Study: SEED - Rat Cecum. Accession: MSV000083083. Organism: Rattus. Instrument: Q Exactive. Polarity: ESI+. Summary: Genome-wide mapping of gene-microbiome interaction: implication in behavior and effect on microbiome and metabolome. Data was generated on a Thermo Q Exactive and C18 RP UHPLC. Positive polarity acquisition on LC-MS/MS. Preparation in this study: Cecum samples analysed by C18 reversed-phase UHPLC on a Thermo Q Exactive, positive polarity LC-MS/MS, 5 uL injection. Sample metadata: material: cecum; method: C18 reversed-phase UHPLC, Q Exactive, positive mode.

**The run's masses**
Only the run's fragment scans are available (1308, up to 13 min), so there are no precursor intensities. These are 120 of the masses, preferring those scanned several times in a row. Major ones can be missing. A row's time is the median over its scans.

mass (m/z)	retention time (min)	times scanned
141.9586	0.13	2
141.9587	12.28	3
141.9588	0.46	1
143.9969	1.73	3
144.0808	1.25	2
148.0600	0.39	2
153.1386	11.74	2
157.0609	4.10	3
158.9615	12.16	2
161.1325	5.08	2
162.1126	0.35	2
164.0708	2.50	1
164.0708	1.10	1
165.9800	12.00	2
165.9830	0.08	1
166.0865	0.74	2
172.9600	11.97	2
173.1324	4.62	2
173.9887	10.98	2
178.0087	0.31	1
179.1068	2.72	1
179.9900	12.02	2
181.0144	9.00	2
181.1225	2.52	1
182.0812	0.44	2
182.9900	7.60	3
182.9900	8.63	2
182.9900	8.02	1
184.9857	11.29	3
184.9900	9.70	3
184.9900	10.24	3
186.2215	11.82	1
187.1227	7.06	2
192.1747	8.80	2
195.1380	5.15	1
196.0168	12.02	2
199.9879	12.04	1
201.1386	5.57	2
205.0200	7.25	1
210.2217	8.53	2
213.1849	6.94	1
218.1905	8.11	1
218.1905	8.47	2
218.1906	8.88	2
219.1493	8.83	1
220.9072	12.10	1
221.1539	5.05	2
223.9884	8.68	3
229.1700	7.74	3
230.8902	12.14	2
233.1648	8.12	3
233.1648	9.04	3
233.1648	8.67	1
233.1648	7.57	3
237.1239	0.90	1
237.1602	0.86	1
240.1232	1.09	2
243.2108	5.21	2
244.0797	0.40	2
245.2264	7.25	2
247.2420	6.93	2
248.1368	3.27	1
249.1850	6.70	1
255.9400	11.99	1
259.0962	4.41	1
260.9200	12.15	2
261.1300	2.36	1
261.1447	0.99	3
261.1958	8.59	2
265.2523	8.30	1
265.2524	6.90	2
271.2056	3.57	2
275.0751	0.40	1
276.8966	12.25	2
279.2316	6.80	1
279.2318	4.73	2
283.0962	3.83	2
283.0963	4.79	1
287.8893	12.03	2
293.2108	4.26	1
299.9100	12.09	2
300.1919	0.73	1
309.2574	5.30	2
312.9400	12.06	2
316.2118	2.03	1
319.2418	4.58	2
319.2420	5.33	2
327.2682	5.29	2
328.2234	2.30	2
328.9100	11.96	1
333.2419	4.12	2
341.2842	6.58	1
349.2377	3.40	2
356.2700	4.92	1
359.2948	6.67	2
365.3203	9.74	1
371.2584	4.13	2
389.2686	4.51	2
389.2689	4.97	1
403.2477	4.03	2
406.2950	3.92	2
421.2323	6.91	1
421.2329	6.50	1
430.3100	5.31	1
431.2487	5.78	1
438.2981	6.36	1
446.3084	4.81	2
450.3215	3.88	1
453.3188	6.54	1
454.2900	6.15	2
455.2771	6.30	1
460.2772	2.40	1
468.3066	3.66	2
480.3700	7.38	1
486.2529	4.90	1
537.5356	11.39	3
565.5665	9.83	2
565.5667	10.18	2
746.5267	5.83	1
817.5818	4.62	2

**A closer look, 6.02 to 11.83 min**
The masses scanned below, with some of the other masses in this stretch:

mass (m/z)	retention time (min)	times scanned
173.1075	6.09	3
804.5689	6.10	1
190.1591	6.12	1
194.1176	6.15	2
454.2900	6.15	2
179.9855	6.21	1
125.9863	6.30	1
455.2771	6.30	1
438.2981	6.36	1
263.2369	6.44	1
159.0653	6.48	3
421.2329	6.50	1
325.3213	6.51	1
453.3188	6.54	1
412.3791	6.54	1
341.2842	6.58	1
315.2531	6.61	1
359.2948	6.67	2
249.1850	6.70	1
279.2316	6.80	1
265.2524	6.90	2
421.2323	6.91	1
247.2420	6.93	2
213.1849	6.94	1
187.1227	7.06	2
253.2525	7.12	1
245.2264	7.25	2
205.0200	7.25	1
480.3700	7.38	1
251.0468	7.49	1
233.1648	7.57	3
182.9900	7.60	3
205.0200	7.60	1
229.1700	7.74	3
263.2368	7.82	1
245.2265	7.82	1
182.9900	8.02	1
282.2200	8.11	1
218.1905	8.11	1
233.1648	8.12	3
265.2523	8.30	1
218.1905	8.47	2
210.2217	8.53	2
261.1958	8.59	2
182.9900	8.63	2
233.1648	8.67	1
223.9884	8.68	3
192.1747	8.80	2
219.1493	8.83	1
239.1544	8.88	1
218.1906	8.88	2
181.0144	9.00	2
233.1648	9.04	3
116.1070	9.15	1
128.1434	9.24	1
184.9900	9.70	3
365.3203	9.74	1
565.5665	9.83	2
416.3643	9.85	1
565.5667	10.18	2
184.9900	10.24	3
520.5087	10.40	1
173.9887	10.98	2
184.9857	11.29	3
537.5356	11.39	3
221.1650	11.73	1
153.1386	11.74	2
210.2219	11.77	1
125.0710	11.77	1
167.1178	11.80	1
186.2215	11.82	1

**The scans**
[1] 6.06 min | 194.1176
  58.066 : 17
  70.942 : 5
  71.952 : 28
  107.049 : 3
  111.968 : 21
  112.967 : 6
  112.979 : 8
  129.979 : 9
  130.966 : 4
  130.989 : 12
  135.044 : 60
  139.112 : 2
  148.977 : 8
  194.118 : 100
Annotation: Likely formula C11H16NO2 ([M]+, ion C11H16NO2+).

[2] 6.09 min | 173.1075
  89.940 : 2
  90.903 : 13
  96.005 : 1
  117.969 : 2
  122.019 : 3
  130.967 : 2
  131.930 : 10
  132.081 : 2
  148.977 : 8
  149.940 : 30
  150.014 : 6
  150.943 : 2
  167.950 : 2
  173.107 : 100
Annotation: Reads as inorganic or metal-containing ion.

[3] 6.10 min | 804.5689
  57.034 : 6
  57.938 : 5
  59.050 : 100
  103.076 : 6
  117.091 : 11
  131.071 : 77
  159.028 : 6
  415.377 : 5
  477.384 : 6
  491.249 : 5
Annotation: Tentative composition C39H82NO15+.
Ranked candidates for C39H78O15 [M+NH4]+:
  0.11 CC(O)COC(C)COC(C)COC(C)COC(C)COC(C)COC(C)COC(C)COC(C)COC(C)COC(C)COC(C)COC(C)C(=O)O (in silico)
  0.06 CC(O)COC(C)COC(C)COC(C)COC(C)COC(C)COC(C)COC(C)COC(C)COC(C)COC(C)COC(C)COCCC(=O)O
  0.83 something else
Fragment ions:
  57.034 = C3H5O+
  59.050 = C3H7O+
  103.076 = C5H11O2+
  117.091 = C6H13O2+
  131.071 = C6H11O3+
  415.377 = C25H51O4+

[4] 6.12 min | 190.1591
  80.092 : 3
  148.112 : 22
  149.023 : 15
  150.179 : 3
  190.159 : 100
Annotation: Tentative composition C13H20N+.
Fragment ions:
  148.112 = C10H14N+
  190.159 = C13H20N+ precursor

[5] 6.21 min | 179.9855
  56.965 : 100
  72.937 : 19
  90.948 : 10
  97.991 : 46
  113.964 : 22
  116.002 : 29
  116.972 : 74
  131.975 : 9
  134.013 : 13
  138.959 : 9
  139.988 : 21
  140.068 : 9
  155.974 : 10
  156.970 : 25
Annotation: Reads as inorganic or metal-containing ion.

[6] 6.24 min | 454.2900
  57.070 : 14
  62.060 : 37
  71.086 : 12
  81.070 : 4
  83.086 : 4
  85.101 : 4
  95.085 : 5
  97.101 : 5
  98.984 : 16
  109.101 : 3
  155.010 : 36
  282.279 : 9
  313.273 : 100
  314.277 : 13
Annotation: A weak lead: LPE 16:0, C21H44NO7P, [M+H]+.
Fragment ions:
  57.070 = C4H9+
  62.060 = C2H8NO+
  71.086 = C5H11+
  81.070 = C6H9+
  83.086 = C6H11+
  95.085 = C7H11+
  97.101 = C7H13+
  98.984 = H4O4P+
  155.010 = C3H8O5P+
  282.279 = C18H36NO+
  313.273 = C19H37O3+

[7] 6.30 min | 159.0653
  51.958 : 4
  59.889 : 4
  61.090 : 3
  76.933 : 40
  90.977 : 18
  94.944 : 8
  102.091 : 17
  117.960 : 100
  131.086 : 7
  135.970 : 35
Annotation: Reads as inorganic or metal-containing ion. This scan alone may not settle the call.

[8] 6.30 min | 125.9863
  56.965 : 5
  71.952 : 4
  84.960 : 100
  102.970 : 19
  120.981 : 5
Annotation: Reads as calcium adduct ion (CaC3H4NO2+).

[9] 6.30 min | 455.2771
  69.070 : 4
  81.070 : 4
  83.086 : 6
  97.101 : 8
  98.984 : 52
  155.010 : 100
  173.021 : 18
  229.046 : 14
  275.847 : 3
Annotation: A weak lead: LPG O-15:1, C21H43O8P, [M+H]+.
Fragment ions:
  83.086 = C6H11+
  97.101 = C7H13+
  98.984 = H4O4P+
  155.010 = C3H8O5P+
  173.021 = C3H10O6P+
  229.046 = C6H14O7P+

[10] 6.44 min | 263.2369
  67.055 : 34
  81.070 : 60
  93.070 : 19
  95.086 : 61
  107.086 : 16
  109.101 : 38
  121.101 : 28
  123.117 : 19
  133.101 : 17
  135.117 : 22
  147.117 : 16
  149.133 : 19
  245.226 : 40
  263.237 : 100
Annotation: The ion is C18H31O+. Likely class: Fatty Acyls.
Fragment ions:
  67.055 = C5H7+
  81.070 = C6H9+
  93.070 = C7H9+
  95.086 = C7H11+
  107.086 = C8H11+
  109.101 = C8H13+
  121.101 = C9H13+
  123.117 = C9H15+
  133.101 = C10H13+
  135.117 = C10H15+
  147.117 = C11H15+
  149.133 = C11H17+
  245.226 = C18H29+
  263.237 = C18H31O+ precursor

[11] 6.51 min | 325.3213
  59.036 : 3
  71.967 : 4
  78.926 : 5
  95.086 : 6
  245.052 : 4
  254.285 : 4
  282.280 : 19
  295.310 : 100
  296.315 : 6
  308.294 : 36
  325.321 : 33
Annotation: The ion is C20H41N2O+.
Fragment ions:
  95.086 = C7H11+
  254.285 = C17H36N+
  282.280 = C18H36NO+
  295.310 = C19H39N2+
  308.294 = C20H38NO+
  325.321 = C20H41N2O+ precursor

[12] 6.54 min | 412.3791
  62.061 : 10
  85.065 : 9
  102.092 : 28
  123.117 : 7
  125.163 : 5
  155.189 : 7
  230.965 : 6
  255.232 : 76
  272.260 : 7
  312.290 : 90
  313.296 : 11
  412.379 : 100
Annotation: Likely formula C25H49NO3 ([M+H]+, ion C25H50NO3+). Likely class: Fatty Acyls.
Ranked candidates for C25H49NO3 [M+H]+:
  0.18 CCCCCCCCCCCCCC(=O)OCCN1C(C)(C)CC(O)CC1(C)C (in silico)
  0.82 something else
Fragment ions:
  62.061 = C2H8NO+
  85.065 = C5H9O+
  102.092 = C5H12NO+
  123.117 = C9H15+
  255.232 = C16H31O2+
  312.290 = C19H38NO2+
  412.379 = C25H50NO3+ precursor

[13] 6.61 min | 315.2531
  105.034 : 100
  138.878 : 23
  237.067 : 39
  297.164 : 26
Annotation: Likely formula C18H34O4 ([M+H]+, ion C18H35O4+).
Ranked candidates for C18H34O4 [M+H]+:
  0.32 Dibutyl sebacate, CCCCOC(=O)CCCCCCCCC(=O)OCCCC
  0.68 something else
Fragment ions:
  105.034 = C7H5O+

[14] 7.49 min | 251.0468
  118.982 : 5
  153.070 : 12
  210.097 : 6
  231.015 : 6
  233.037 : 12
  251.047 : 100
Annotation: Tentative composition C12H12O4P+.
Ranked candidates for C12H11O4P [M+H]+:
  0.33 (4-phenylphenyl) dihydrogen phosphate, O=P(O)(O)Oc1ccc(-c2ccccc2)cc1
  0.03 (4-phenoxyphenyl)phosphonic acid, O=P(O)(O)c1ccc(Oc2ccccc2)cc1
  0.64 something else
Fragment ions:
  153.070 = C12H9+
  233.037 = C12H10O3P+
  251.047 = C12H12O4P+ precursor

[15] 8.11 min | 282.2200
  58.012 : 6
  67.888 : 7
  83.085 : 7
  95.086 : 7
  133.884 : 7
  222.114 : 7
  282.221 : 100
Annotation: Tentative composition C20H28N+. This scan alone may not settle the call.

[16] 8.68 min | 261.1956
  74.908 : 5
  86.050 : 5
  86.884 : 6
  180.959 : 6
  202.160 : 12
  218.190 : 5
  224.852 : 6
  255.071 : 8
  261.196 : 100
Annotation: Tentative composition C16H25N2O+.

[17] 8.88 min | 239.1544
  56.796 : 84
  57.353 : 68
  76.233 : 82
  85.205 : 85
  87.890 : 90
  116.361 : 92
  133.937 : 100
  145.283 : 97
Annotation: Tentative composition C16H19N2+. Another ion of the same compound would help confirm this. Some main peaks are unassigned, so the spectrum may be mixed.

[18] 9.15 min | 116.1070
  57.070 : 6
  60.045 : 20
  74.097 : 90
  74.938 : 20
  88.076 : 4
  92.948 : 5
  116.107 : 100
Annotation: The ion is C6H14NO+. Likely class: Carboxylic acids and derivatives.
Fragment ions:
  57.070 = C4H9+
  60.045 = C2H6NO+
  74.097 = C4H12N+
  88.076 = C4H10NO+
  116.107 = C6H14NO+ precursor

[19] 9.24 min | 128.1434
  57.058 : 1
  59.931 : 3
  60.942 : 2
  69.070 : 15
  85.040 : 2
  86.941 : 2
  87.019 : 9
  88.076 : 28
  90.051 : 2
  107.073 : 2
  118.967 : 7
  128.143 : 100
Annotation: The ion is C8H18N+.

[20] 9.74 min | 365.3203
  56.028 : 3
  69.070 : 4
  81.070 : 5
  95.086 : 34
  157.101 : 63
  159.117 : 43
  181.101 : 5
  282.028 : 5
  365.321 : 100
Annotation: Tentative composition C27H41+. This scan alone may not settle the call.
Fragment ions:
  69.070 = C5H9+
  81.070 = C6H9+
  95.086 = C7H11+
  157.101 = C12H13+
  159.117 = C12H15+
  181.101 = C14H13+
  365.321 = C27H41+ precursor

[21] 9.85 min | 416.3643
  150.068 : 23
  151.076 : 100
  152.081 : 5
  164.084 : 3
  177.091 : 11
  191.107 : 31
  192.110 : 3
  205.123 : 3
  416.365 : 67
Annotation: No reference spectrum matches. Formula candidates: C24H51NO2P+, score 0.09.

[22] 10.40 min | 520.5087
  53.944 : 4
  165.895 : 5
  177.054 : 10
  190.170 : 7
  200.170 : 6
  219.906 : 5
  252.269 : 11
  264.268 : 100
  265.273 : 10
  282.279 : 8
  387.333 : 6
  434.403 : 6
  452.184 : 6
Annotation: Fragments are those of a ceramide. Mass fits Cer 18:1;O2/16:0, C34H67NO3, as [M+H-H2O]+. Double-bond positions are not determined.
Fragment ions:
  252.269 = C17H34N+
  264.268 = C18H34N+
  282.279 = C18H36NO+

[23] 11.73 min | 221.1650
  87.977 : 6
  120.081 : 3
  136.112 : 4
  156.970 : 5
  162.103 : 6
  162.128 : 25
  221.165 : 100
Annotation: The ion is C13H21N2O+.
Fragment ions:
  120.081 = C8H10N+
  136.112 = C9H14N+
  162.128 = C11H16N+
  221.165 = C13H21N2O+ precursor

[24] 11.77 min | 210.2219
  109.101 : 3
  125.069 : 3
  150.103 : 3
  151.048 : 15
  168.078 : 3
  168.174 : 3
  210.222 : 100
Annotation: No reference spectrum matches. No confident formula. Losses from the precursor: C3H6 to 168.174. By mass alone: 168.174 C11H22N+, 109.101 C8H13+.

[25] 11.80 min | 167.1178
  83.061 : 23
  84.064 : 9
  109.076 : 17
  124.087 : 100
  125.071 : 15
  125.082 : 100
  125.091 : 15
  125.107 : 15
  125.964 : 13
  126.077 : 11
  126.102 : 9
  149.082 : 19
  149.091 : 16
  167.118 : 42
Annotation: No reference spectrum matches. No confident formula. Losses from the precursor: C2H2O to 125.107, C3H6 to 125.071. By mass alone: 126.102 C6H12N3+, 125.107 C7H13N2+, 125.082 C5H9N4+, 125.071 C6H9N2O+, 124.087 C6H10N3+, 109.076 C6H9N2+, 83.061 C4H7N2+.

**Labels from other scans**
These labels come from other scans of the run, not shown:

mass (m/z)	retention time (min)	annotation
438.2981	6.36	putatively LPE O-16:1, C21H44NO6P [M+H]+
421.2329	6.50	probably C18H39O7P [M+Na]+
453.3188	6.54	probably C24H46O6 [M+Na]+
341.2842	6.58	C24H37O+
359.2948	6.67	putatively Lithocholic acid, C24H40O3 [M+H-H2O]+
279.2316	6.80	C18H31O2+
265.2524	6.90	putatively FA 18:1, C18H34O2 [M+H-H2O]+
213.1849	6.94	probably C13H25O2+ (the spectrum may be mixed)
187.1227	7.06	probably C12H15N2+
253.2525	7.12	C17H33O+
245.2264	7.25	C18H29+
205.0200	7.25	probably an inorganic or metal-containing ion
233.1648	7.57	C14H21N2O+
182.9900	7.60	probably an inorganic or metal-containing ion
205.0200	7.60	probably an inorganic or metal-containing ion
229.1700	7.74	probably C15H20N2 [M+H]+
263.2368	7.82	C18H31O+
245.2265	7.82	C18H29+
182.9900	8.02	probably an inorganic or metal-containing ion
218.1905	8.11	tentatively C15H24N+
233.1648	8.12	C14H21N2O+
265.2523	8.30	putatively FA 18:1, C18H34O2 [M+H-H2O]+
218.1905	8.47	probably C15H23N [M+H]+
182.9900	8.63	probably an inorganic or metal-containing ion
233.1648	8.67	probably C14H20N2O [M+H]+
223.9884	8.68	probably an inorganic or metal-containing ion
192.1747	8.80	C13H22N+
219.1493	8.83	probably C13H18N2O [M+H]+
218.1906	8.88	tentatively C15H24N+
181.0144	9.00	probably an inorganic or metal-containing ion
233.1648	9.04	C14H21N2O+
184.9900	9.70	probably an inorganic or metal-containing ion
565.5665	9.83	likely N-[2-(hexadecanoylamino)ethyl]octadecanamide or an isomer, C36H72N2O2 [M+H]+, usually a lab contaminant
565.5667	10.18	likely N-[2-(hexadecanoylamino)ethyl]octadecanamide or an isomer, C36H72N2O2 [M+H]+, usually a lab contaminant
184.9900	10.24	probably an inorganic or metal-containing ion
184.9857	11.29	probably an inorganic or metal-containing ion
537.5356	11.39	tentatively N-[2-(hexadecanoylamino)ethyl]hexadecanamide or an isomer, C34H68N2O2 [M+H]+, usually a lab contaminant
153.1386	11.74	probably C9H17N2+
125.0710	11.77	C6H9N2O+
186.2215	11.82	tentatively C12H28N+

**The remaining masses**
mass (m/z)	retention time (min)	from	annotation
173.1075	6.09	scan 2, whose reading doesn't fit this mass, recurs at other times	unknown (perhaps background, or a peak's tail)
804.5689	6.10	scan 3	tentatively C39H82NO15+
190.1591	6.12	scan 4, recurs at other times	tentatively C13H20N+ (perhaps background, or a peak's tail)
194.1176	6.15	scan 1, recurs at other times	probably C11H16NO2 [M]+ (perhaps background, or a peak's tail)
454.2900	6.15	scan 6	tentatively LPE 16:0, C21H44NO7P [M+H]+
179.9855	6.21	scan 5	probably an inorganic or metal-containing ion
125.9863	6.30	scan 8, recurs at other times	probably a calcium adduct ion (perhaps background, or a peak's tail)
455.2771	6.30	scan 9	tentatively LPG O-15:1, C21H43O8P [M+H]+
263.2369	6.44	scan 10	C18H31O+
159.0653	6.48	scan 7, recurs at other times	probably an inorganic or metal-containing ion (perhaps background, or a peak's tail)
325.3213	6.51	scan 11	C20H41N2O+
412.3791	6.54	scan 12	probably C25H49NO3 [M+H]+
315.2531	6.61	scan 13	probably C18H34O4 [M+H]+
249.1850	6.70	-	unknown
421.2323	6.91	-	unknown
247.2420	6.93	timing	probably [M+H-2H2O]+ of the molecule that gives 265.2524 (putatively FA 18:1)
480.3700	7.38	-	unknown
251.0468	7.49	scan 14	tentatively C12H12O4P+
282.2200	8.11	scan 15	tentatively C20H28N+
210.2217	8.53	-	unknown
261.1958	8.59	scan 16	tentatively C16H25N2O+
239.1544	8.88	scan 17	tentatively C16H19N2+ (the spectrum may be mixed)
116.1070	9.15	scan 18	C6H14NO+
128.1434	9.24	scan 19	probably C8H18N+
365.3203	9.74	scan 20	tentatively C27H41+
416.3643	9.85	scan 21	unknown
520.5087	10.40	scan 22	Cer 18:1;O2/16:0, C34H67NO3 [M+H-H2O]+
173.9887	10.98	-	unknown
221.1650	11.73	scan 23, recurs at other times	C13H21N2O+ (perhaps background, or a peak's tail)
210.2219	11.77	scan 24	unknown
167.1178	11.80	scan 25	unknown

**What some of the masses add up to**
- At 6.90 min, 2 masses probably come from one molecule, putatively FA 18:1 (C18H34O2): 265.2524 [M+H-H2O]+ and 247.2420 [M+H-2H2O]+.